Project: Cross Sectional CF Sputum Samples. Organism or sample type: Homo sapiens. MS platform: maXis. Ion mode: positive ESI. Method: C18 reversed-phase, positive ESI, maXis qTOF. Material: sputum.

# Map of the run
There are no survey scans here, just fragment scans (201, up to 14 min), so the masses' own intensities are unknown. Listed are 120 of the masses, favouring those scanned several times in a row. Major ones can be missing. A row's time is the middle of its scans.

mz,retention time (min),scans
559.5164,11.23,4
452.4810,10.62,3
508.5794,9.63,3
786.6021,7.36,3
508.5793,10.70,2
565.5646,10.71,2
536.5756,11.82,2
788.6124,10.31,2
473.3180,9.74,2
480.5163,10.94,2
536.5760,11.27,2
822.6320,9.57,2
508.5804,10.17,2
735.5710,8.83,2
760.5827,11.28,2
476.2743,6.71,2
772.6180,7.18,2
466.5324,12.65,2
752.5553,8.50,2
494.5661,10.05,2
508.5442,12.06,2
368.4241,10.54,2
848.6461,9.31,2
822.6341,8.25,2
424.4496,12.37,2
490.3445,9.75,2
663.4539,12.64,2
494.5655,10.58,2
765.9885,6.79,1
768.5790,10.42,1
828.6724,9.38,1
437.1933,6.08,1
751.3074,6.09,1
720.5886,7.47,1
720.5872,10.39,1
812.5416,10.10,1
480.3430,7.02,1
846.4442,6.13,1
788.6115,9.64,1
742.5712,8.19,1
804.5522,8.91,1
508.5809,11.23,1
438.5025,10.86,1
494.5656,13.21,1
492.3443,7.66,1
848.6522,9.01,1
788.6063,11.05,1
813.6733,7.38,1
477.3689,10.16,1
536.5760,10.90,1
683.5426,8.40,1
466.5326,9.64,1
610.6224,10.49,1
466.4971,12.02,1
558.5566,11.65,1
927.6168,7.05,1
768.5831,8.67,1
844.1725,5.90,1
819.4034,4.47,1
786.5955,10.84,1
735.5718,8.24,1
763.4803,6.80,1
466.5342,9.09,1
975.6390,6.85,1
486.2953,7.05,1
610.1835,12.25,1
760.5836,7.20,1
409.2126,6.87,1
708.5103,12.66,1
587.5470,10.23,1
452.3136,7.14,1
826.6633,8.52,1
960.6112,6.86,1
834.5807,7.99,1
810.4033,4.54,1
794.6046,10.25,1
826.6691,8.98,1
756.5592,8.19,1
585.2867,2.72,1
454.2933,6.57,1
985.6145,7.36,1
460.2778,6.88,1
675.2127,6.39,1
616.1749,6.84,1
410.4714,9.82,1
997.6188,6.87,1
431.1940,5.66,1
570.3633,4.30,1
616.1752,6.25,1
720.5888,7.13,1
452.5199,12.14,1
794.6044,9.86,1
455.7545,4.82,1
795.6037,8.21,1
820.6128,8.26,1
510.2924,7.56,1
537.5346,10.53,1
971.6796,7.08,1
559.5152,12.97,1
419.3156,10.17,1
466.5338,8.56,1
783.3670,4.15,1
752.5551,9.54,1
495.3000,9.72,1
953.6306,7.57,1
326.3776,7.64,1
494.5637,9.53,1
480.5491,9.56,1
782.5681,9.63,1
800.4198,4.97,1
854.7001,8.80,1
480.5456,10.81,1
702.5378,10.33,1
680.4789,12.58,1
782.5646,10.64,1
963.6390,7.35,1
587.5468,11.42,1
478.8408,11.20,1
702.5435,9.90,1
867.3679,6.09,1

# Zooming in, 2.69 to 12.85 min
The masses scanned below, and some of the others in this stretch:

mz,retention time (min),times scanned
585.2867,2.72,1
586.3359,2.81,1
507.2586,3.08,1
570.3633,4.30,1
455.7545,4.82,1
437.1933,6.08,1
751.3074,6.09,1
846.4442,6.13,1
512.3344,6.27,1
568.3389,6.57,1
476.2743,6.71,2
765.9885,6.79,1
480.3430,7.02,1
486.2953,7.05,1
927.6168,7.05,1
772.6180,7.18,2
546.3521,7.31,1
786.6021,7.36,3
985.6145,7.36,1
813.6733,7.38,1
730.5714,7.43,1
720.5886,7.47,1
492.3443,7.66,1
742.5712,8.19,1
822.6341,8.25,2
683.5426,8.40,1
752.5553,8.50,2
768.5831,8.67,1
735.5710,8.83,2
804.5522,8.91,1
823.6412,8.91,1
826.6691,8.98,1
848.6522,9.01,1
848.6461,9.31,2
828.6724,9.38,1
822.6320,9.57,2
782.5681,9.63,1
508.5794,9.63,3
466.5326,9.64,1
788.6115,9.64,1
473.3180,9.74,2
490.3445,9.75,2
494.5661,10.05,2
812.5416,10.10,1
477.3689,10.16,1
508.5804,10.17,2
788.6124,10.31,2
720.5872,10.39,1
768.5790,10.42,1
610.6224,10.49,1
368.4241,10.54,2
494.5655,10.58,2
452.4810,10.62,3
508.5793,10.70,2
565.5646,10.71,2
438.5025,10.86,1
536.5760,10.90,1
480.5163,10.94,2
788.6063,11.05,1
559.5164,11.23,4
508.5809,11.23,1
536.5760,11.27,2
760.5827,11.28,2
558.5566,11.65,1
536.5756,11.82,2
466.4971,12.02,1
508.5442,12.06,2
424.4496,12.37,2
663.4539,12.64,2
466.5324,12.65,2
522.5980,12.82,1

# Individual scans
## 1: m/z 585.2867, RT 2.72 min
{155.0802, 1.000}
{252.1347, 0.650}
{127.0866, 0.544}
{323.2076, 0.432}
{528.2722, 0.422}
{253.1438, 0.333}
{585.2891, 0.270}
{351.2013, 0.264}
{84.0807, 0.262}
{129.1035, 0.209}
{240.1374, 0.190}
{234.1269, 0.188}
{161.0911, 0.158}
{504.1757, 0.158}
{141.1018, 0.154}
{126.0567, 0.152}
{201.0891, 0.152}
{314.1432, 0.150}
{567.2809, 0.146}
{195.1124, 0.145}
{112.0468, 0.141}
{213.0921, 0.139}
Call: Fragments with one fitting formula: 161.0911 C6H13N2O3+, 84.0807 C5H10N+. Possible markers: 84.0807 (lysine or pipecolate immonium). No confident formula. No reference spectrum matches.

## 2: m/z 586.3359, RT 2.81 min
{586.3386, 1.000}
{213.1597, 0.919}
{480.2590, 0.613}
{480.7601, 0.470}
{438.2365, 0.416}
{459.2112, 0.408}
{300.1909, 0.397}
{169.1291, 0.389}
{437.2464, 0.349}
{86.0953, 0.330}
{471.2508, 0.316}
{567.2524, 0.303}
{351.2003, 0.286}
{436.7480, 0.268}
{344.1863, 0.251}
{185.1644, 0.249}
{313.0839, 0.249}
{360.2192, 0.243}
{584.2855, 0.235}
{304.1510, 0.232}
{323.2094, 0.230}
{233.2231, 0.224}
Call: Fragments with one fitting formula: 86.0953 C5H12N+. Possible markers: 86.0953 (leucine or isoleucine immonium). No confident formula. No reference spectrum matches.

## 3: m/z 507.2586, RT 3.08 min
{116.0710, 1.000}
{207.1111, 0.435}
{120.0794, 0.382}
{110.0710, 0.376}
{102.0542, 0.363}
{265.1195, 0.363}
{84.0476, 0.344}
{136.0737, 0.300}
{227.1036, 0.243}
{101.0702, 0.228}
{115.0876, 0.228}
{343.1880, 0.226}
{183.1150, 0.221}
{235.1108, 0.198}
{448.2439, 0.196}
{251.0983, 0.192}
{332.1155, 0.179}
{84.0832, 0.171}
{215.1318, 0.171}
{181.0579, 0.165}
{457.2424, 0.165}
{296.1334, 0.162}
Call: Fragments with one fitting formula: 116.0710 C5H10NO2+, 115.0876 C5H11N2O+, 102.0542 C4H8NO2+, 101.0702 C4H9N2O+. No confident formula. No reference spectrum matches.

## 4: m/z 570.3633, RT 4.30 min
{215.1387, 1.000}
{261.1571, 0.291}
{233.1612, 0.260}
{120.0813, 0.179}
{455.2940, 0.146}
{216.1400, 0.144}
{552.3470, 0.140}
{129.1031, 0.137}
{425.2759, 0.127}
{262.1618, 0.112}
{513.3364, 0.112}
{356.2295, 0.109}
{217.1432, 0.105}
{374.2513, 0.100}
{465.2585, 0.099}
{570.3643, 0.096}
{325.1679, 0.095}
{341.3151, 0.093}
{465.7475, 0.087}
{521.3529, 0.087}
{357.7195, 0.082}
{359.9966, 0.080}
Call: Fragments with one fitting formula: 129.1031 C6H13N2O+, 120.0813 C8H10N+. Possible markers: 120.0813 (phenylalanine immonium). No confident formula. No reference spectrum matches.

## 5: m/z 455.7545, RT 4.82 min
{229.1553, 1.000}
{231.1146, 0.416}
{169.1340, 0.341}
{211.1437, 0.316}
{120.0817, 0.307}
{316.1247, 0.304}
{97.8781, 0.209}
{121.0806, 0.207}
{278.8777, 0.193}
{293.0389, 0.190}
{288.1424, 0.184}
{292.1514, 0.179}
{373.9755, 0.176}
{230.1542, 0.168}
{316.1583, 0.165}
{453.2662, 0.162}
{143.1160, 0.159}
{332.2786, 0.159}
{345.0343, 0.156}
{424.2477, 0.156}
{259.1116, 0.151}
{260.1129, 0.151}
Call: Fragments with one fitting formula: 169.1340 C9H17N2O+, 120.0817 C8H10N+. Possible markers: 120.0817 (phenylalanine immonium). No confident formula. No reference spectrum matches.

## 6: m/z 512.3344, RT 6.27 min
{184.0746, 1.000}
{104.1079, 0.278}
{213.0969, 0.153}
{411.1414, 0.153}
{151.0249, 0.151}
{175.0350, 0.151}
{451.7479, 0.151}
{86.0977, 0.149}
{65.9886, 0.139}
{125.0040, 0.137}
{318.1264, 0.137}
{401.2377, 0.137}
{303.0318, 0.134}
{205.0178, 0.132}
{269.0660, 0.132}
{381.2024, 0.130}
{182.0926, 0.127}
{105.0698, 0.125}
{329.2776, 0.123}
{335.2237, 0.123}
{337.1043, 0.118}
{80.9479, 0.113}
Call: Best ion formula, uncertain: C24H51NO8P+.

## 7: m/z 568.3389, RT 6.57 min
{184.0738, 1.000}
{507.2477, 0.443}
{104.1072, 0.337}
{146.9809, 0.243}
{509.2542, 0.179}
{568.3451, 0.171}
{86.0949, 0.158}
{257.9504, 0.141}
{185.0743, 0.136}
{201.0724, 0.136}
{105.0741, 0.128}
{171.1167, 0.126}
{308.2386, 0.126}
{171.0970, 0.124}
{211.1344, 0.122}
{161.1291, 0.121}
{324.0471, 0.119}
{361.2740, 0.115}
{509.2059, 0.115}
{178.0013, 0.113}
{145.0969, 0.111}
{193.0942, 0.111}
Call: Best ion formula, uncertain: C30H51NO7P+.

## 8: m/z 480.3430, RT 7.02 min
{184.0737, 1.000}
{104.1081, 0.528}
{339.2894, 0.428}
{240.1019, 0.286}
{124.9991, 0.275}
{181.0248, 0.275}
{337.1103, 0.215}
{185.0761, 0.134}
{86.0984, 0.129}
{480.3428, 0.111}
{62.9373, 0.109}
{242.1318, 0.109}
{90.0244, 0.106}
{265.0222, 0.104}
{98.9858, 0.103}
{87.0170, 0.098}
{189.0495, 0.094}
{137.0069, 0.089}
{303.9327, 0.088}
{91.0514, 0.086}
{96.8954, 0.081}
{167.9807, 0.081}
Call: Likely formula C24H50NO6P ([M+H]+, ion C24H51NO6P+). Confidence 0.83. Class: Glycerophospholipids.
Peak formulas, by exact mass: m/z 104.1081 C5H14NO+; m/z 124.9991 C2H6O4P+; m/z 181.0248 C5H10O5P+; m/z 339.2894 C21H39O3+; m/z 480.3428 C24H51NO6P+ precursor

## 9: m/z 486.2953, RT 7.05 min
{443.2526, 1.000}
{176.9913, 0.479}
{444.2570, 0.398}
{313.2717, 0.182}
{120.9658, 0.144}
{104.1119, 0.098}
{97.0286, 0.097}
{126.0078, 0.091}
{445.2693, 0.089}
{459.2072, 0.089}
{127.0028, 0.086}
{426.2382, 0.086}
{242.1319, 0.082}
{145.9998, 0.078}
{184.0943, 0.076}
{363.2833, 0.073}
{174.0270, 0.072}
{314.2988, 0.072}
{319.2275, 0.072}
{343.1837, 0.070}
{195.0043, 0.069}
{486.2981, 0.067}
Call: Tentatively the lipid LPE O-18:2 (C23H46NO6P, [M+Na]+). Confidence 0.57.
Peak formulas, by exact mass: m/z 97.0286 C5H5O2+; m/z 145.9998 C4H5NO3P+; m/z 176.9913 C3H7NaO5P+; m/z 184.0943 C7H15NNaO3+; m/z 313.2717 C19H37O3+ (C4H9NNaO3P lost); m/z 319.2275 C20H31O3+; m/z 426.2382 C20H38NNaO5P+ (C3H8O lost); m/z 443.2526 C21H41NaO6P+ (C2H5N lost); m/z 486.2981 C23H46NNaO6P+ precursor

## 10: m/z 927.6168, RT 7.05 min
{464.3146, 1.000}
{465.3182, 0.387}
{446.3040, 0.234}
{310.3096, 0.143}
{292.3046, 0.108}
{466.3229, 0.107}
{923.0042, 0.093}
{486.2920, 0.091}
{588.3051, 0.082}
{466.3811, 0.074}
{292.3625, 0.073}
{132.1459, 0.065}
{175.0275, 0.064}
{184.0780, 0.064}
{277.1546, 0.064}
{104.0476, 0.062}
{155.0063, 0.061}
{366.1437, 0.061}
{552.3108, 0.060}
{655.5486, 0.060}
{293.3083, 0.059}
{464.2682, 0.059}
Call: Comes out with scan 9, and together they fit one molecule, C23H46NO6P, as [M+Na]+ there and [2M+H]+ here. The ion is then C46H93N2O12P2+.
Peak formulas, by exact mass: m/z 310.3096 C20H40NO+; m/z 366.1437 C11H30NO8P2+; m/z 588.3051 C25H52NO10P2+

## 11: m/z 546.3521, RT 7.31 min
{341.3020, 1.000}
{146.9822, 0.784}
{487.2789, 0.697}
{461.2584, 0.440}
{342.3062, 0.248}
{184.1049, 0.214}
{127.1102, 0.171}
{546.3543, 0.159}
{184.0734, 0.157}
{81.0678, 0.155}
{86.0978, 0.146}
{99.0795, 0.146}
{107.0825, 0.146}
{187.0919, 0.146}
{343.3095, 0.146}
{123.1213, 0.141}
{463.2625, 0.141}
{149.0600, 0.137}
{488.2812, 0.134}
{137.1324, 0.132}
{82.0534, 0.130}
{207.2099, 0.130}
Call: Best ion formula, uncertain: C26H54NNaO7P+.

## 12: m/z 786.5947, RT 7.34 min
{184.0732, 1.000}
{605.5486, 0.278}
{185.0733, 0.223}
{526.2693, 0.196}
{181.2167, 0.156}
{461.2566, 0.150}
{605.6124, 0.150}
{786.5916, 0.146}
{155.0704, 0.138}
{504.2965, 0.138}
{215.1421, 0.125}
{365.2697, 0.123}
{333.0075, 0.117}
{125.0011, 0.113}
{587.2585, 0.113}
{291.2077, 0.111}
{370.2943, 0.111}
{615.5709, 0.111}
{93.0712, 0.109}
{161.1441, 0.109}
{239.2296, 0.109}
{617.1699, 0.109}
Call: Best ion formula, uncertain: C44H85NO8P+. This scan alone may not settle the call. Confidence 0.84.
Peak formulas, by exact mass: m/z 155.0704 C8H11O3+; m/z 215.1421 C15H19O+; m/z 291.2077 C15H32O3P+; m/z 365.2697 C22H37O4+; m/z 370.2943 C21H40NO4+; m/z 461.2566 C22H40NO7P+•; m/z 605.5486 C39H73O4+ (C5H12NO4P lost); m/z 615.5709 C41H75O3+ (C3H10NO5P lost); m/z 786.5916 C44H85NO8P+ precursor

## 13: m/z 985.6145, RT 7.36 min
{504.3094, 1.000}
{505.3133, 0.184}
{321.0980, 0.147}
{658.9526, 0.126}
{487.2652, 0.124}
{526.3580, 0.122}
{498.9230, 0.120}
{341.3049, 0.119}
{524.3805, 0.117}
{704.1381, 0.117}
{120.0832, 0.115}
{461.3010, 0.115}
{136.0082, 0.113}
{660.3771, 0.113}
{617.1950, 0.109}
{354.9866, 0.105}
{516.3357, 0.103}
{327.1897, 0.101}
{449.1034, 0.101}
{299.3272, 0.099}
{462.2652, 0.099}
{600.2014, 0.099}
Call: Best ion formula, uncertain: C46H96N2NaO14P2+. This scan alone may not settle the call. Confidence 0.66.

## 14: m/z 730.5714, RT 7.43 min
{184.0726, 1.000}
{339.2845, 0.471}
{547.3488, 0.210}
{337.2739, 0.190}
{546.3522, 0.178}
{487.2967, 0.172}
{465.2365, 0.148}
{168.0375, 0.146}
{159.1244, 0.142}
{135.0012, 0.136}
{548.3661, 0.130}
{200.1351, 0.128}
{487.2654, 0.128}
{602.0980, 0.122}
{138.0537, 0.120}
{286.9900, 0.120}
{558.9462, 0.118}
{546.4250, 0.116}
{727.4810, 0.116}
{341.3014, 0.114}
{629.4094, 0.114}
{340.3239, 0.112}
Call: Best ion formula, uncertain: C41H81NO7P+.

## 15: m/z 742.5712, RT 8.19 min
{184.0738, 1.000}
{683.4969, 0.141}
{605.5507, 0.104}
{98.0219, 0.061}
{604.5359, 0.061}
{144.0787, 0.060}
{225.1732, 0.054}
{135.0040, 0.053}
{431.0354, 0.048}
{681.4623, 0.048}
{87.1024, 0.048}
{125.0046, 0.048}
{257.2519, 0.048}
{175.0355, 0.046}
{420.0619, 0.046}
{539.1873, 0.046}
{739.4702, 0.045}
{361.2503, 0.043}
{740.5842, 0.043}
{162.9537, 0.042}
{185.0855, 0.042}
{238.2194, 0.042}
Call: Likely formula C42H80NO7P ([M+H]+, ion C42H81NO7P+). Confidence 0.74.
Peak formulas, by exact mass: m/z 175.0355 C3H12O6P+; m/z 605.5507 C39H73O4+ (C3H8NO3P lost); m/z 683.4969 C39H72O7P+ (C3H9N lost)

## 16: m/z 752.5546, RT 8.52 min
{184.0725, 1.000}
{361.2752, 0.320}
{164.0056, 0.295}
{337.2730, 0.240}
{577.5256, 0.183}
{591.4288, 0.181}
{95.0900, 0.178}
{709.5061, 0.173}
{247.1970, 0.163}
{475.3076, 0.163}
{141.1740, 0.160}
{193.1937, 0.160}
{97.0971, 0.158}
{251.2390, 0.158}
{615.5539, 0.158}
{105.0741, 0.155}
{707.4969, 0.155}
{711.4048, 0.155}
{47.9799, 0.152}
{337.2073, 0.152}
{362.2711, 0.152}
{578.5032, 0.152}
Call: Best ion formula, uncertain: C43H79NO7P+. This scan alone may not settle the call.

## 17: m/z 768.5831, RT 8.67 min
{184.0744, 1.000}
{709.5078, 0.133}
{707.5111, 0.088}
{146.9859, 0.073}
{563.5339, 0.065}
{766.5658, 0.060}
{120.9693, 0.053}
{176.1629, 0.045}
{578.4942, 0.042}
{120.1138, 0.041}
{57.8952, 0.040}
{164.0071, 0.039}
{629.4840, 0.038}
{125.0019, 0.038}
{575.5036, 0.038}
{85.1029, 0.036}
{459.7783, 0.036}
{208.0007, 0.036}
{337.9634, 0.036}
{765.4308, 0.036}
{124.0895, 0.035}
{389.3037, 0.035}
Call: Tentatively the lipid PC O-36:4 (C44H82NO7P, [M+H]+). This scan alone may not settle the call. Confidence 0.66.
Peak formulas, by exact mass: m/z 120.9693 C2H2O4P+; m/z 578.4942 C32H69NO5P+ (C12H14O2 lost)

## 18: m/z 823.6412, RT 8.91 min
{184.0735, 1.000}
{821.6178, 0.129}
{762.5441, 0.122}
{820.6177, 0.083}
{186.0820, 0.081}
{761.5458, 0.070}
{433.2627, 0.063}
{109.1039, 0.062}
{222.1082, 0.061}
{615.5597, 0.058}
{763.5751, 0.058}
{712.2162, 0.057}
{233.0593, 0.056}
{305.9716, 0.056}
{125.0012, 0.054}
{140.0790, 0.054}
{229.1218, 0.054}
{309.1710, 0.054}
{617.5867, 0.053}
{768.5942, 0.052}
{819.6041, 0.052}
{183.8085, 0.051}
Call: Best ion formula, uncertain: C48H89NO7P+. The selected precursor is its M+1 isotope peak. Confidence 0.54.

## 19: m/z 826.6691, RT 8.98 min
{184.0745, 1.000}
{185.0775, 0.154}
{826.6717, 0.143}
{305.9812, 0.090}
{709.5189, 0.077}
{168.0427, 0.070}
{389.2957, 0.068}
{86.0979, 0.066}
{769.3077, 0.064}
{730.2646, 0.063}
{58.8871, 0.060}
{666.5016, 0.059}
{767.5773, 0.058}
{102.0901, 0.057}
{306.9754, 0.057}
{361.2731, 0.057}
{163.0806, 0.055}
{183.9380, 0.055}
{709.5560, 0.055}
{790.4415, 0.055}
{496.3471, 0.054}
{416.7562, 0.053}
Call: Level 3: PC O-40:3 | C48H92NO7P | [M+H]+. Only the total of carbons and double bonds is known.
Peak formulas, by exact mass: m/z 168.0427 C4H11NO4P+; m/z 361.2731 C23H37O3+; m/z 826.6717 C48H93NO7P+ precursor

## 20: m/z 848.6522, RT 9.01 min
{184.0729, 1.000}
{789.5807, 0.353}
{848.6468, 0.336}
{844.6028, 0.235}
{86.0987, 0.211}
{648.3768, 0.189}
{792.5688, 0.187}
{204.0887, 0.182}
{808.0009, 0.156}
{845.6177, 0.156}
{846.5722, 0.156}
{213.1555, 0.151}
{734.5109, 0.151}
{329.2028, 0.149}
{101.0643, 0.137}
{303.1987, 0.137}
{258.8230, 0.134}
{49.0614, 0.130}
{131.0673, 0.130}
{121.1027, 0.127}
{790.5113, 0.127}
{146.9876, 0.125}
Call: Elutes with scan 19, and together they fit one molecule, C48H92NO7P, as [M+H]+ there and [M+Na]+ here. Going by this scan only: Tentatively the lipid PC O-42:6 (C50H90NO7P, [M+H]+). Much of the strong signal is not assigned to this ion.

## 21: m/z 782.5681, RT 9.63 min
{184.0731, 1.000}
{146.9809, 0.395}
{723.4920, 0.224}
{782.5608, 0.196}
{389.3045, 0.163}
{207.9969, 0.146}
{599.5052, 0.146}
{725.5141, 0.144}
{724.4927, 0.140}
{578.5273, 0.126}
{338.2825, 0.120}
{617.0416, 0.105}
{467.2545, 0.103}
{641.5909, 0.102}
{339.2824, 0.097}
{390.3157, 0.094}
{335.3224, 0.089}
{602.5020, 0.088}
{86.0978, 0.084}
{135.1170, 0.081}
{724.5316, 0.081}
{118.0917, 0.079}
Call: Likely formula C44H80NO8P ([M+H]+, ion C44H81NO8P+). Confidence 0.74. Class: Glycerophospholipids.
Peak formulas, by exact mass: m/z 135.1170 C10H15+; m/z 389.3045 C25H41O3+; m/z 467.2545 C25H40O6P+; m/z 599.5052 C39H67O4+ (C5H14NO4P lost); m/z 641.5909 C43H77O3+ (CH4NO5P lost); m/z 723.4920 C41H72O8P+ (C3H9N lost); m/z 724.4927 C40H71NO8P+ (C4H10 lost); m/z 724.5316 C41H75NO7P+ (C3H6O lost); m/z 782.5608 C44H81NO8P+ precursor

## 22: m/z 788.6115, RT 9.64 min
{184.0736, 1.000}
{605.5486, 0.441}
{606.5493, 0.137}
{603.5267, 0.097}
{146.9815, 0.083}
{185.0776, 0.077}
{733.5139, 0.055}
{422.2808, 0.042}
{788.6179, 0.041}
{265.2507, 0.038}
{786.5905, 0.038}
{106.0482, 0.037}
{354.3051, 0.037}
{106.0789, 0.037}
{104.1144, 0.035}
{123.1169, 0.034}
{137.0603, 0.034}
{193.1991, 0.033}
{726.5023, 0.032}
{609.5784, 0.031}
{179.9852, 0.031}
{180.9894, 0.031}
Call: Likely formula C44H86NO8P ([M+H]+, ion C44H87NO8P+). Confidence 0.92. Class: Glycerophospholipids.
Peak formulas, by exact mass: m/z 422.2808 C24H41NO3P+; m/z 605.5486 C39H73O4+ (C5H14NO4P lost); m/z 788.6179 C44H87NO8P+ precursor

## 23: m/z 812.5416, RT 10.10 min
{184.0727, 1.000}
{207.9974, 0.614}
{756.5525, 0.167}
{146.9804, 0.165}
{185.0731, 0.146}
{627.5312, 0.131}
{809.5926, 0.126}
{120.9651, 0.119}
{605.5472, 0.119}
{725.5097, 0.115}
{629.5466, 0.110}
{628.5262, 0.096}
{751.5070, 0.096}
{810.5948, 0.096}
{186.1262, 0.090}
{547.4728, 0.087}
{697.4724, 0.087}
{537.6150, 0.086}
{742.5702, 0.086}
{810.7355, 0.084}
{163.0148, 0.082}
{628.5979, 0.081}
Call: Likely the lipid PS 38:4 (C44H78NO10P, [M+H]+). Confidence 0.80.
Peak formulas, by exact mass: m/z 146.9804 C3HNO6+•; m/z 163.0148 C5H8O4P+; m/z 547.4728 C35H63O4+; m/z 605.5472 C39H73O4+; m/z 627.5312 C41H71O4+ (C3H8NO6P lost); m/z 629.5466 C41H73O4+ (C3H6NO6P lost); m/z 725.5097 C41H74O8P+ (C3H5NO2 lost); m/z 756.5525 C42H79NO8P+ (C2O2 lost)

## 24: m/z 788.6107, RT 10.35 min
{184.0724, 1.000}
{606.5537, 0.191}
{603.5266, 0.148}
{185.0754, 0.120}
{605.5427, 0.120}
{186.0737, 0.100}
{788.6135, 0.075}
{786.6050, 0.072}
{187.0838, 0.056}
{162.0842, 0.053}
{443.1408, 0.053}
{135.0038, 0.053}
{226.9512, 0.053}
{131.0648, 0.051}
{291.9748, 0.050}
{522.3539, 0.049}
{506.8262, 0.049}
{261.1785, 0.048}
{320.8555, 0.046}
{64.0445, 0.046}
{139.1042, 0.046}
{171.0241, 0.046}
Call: Likely formula C44H86NO8P ([M+H]+, ion C44H87NO8P+). Confidence 0.74. Class: Glycerophospholipids.
Peak formulas, by exact mass: m/z 522.3539 C26H53NO7P+; m/z 788.6135 C44H87NO8P+ precursor

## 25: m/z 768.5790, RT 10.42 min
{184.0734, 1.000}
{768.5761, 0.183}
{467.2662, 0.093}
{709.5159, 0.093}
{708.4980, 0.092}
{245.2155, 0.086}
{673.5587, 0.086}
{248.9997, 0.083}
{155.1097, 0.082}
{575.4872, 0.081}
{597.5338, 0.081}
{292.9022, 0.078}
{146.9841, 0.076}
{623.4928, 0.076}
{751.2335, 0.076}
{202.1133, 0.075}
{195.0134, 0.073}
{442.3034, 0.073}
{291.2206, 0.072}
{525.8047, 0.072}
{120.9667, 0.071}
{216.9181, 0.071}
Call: No confident formula. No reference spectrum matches.

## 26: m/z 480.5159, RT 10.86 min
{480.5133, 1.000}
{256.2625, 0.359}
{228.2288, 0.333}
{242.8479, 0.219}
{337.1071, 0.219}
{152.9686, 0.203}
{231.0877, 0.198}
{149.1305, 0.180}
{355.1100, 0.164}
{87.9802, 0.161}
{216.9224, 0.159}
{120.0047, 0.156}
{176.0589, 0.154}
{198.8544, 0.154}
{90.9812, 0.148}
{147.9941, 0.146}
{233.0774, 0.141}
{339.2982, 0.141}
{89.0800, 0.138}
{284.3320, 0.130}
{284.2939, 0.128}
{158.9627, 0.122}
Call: Best ion formula, uncertain: C32H66NO+. This scan alone may not settle the call. Much of the strong signal is not assigned to this ion.

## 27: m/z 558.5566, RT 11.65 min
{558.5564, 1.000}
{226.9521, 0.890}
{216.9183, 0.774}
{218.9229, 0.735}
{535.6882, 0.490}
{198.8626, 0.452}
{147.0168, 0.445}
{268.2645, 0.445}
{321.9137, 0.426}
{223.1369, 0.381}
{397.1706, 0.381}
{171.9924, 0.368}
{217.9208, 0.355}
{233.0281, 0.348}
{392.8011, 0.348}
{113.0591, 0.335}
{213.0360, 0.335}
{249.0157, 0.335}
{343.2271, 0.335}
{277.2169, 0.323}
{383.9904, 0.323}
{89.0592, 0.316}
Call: Best ion formula, uncertain: C36H73NNaO+. Another ion of the same compound would help confirm this. Much of the strong signal is not assigned to this ion.

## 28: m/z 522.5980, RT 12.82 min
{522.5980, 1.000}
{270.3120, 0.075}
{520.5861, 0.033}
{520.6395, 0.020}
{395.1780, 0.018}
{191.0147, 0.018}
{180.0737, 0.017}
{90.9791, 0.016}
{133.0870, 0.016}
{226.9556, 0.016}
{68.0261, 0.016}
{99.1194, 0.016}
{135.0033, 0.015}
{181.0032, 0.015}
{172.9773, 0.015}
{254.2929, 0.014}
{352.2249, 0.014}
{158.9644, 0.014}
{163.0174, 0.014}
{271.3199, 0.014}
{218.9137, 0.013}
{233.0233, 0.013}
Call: Best ion formula, uncertain: C36H76N+.

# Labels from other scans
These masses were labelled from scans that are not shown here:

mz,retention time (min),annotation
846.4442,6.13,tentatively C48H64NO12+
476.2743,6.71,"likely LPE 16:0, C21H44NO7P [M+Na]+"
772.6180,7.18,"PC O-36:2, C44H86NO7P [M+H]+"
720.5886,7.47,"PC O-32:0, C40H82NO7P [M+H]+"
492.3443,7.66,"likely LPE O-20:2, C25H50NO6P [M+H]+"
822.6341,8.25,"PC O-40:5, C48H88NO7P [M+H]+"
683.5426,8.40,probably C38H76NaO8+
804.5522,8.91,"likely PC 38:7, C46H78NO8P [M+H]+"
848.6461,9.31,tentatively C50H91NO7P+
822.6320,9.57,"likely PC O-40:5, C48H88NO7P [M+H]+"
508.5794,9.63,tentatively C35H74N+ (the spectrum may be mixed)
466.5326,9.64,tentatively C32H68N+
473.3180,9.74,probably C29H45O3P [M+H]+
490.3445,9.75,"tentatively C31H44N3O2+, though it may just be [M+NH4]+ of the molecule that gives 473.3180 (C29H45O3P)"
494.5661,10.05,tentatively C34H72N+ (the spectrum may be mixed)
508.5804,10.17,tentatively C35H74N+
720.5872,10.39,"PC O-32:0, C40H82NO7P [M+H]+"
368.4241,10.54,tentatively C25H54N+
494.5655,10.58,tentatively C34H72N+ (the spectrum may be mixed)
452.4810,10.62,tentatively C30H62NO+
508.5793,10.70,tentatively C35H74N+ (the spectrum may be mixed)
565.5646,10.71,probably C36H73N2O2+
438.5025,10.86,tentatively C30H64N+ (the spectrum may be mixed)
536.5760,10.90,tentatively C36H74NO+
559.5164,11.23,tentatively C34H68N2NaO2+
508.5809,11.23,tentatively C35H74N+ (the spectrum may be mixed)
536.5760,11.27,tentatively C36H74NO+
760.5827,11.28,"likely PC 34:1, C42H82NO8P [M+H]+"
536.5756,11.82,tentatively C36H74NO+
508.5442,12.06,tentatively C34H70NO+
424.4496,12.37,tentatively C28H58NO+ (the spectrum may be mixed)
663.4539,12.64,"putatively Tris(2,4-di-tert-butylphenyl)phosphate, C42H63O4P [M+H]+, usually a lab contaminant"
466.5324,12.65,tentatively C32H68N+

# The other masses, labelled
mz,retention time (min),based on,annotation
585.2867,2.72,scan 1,unlabelled
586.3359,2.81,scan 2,unlabelled
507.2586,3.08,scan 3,unlabelled
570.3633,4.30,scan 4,unlabelled
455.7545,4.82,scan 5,unlabelled
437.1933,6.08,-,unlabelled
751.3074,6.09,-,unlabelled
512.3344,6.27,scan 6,tentatively C24H51NO8P+
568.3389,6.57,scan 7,tentatively C30H51NO7P+
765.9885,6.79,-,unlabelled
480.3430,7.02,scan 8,probably C24H50NO6P [M+H]+
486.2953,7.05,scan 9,"tentatively LPE O-18:2, C23H46NO6P [M+Na]+"
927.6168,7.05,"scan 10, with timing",probably [2M+H]+ of the molecule that gives 486.2953 (tentatively LPE O-18:2)
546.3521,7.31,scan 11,tentatively C26H54NNaO7P+
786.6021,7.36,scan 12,tentatively C44H85NO8P+
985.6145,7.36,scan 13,tentatively C46H96N2NaO14P2+
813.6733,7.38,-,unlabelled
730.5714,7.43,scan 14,tentatively C41H81NO7P+
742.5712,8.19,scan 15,probably C42H80NO7P [M+H]+
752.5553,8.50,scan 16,tentatively C43H79NO7P+
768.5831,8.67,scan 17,"tentatively PC O-36:4, C44H82NO7P [M+H]+"
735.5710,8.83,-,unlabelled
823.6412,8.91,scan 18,perhaps an isotope peak of C48H89NO7P+
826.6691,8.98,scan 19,"PC O-40:3, C48H92NO7P [M+H]+"
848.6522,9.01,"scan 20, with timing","tentatively PC O-42:6, C50H90NO7P [M+H]+ (the spectrum may be mixed), though it may just be [M+Na]+ of the molecule that gives 826.6691 (PC O-40:3)"
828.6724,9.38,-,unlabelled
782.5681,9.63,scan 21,probably C44H80NO8P [M+H]+
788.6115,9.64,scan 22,probably C44H86NO8P [M+H]+
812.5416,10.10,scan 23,"likely PS 38:4, C44H78NO10P [M+H]+"
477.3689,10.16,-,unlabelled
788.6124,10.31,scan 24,probably C44H86NO8P [M+H]+
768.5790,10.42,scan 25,unlabelled
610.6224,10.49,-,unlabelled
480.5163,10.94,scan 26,tentatively C32H66NO+ (the spectrum may be mixed)
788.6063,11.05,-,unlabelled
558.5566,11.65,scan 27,tentatively C36H73NNaO+ (the spectrum may be mixed)
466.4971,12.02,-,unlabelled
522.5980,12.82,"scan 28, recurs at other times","tentatively C36H76N+ (perhaps background, or a peak's tail)"

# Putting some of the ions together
- At 7.05 min, 2 masses probably come from one molecule, tentatively LPE O-18:2 (C23H46NO6P): 486.2953 [M+Na]+ and 927.6168 [2M+H]+.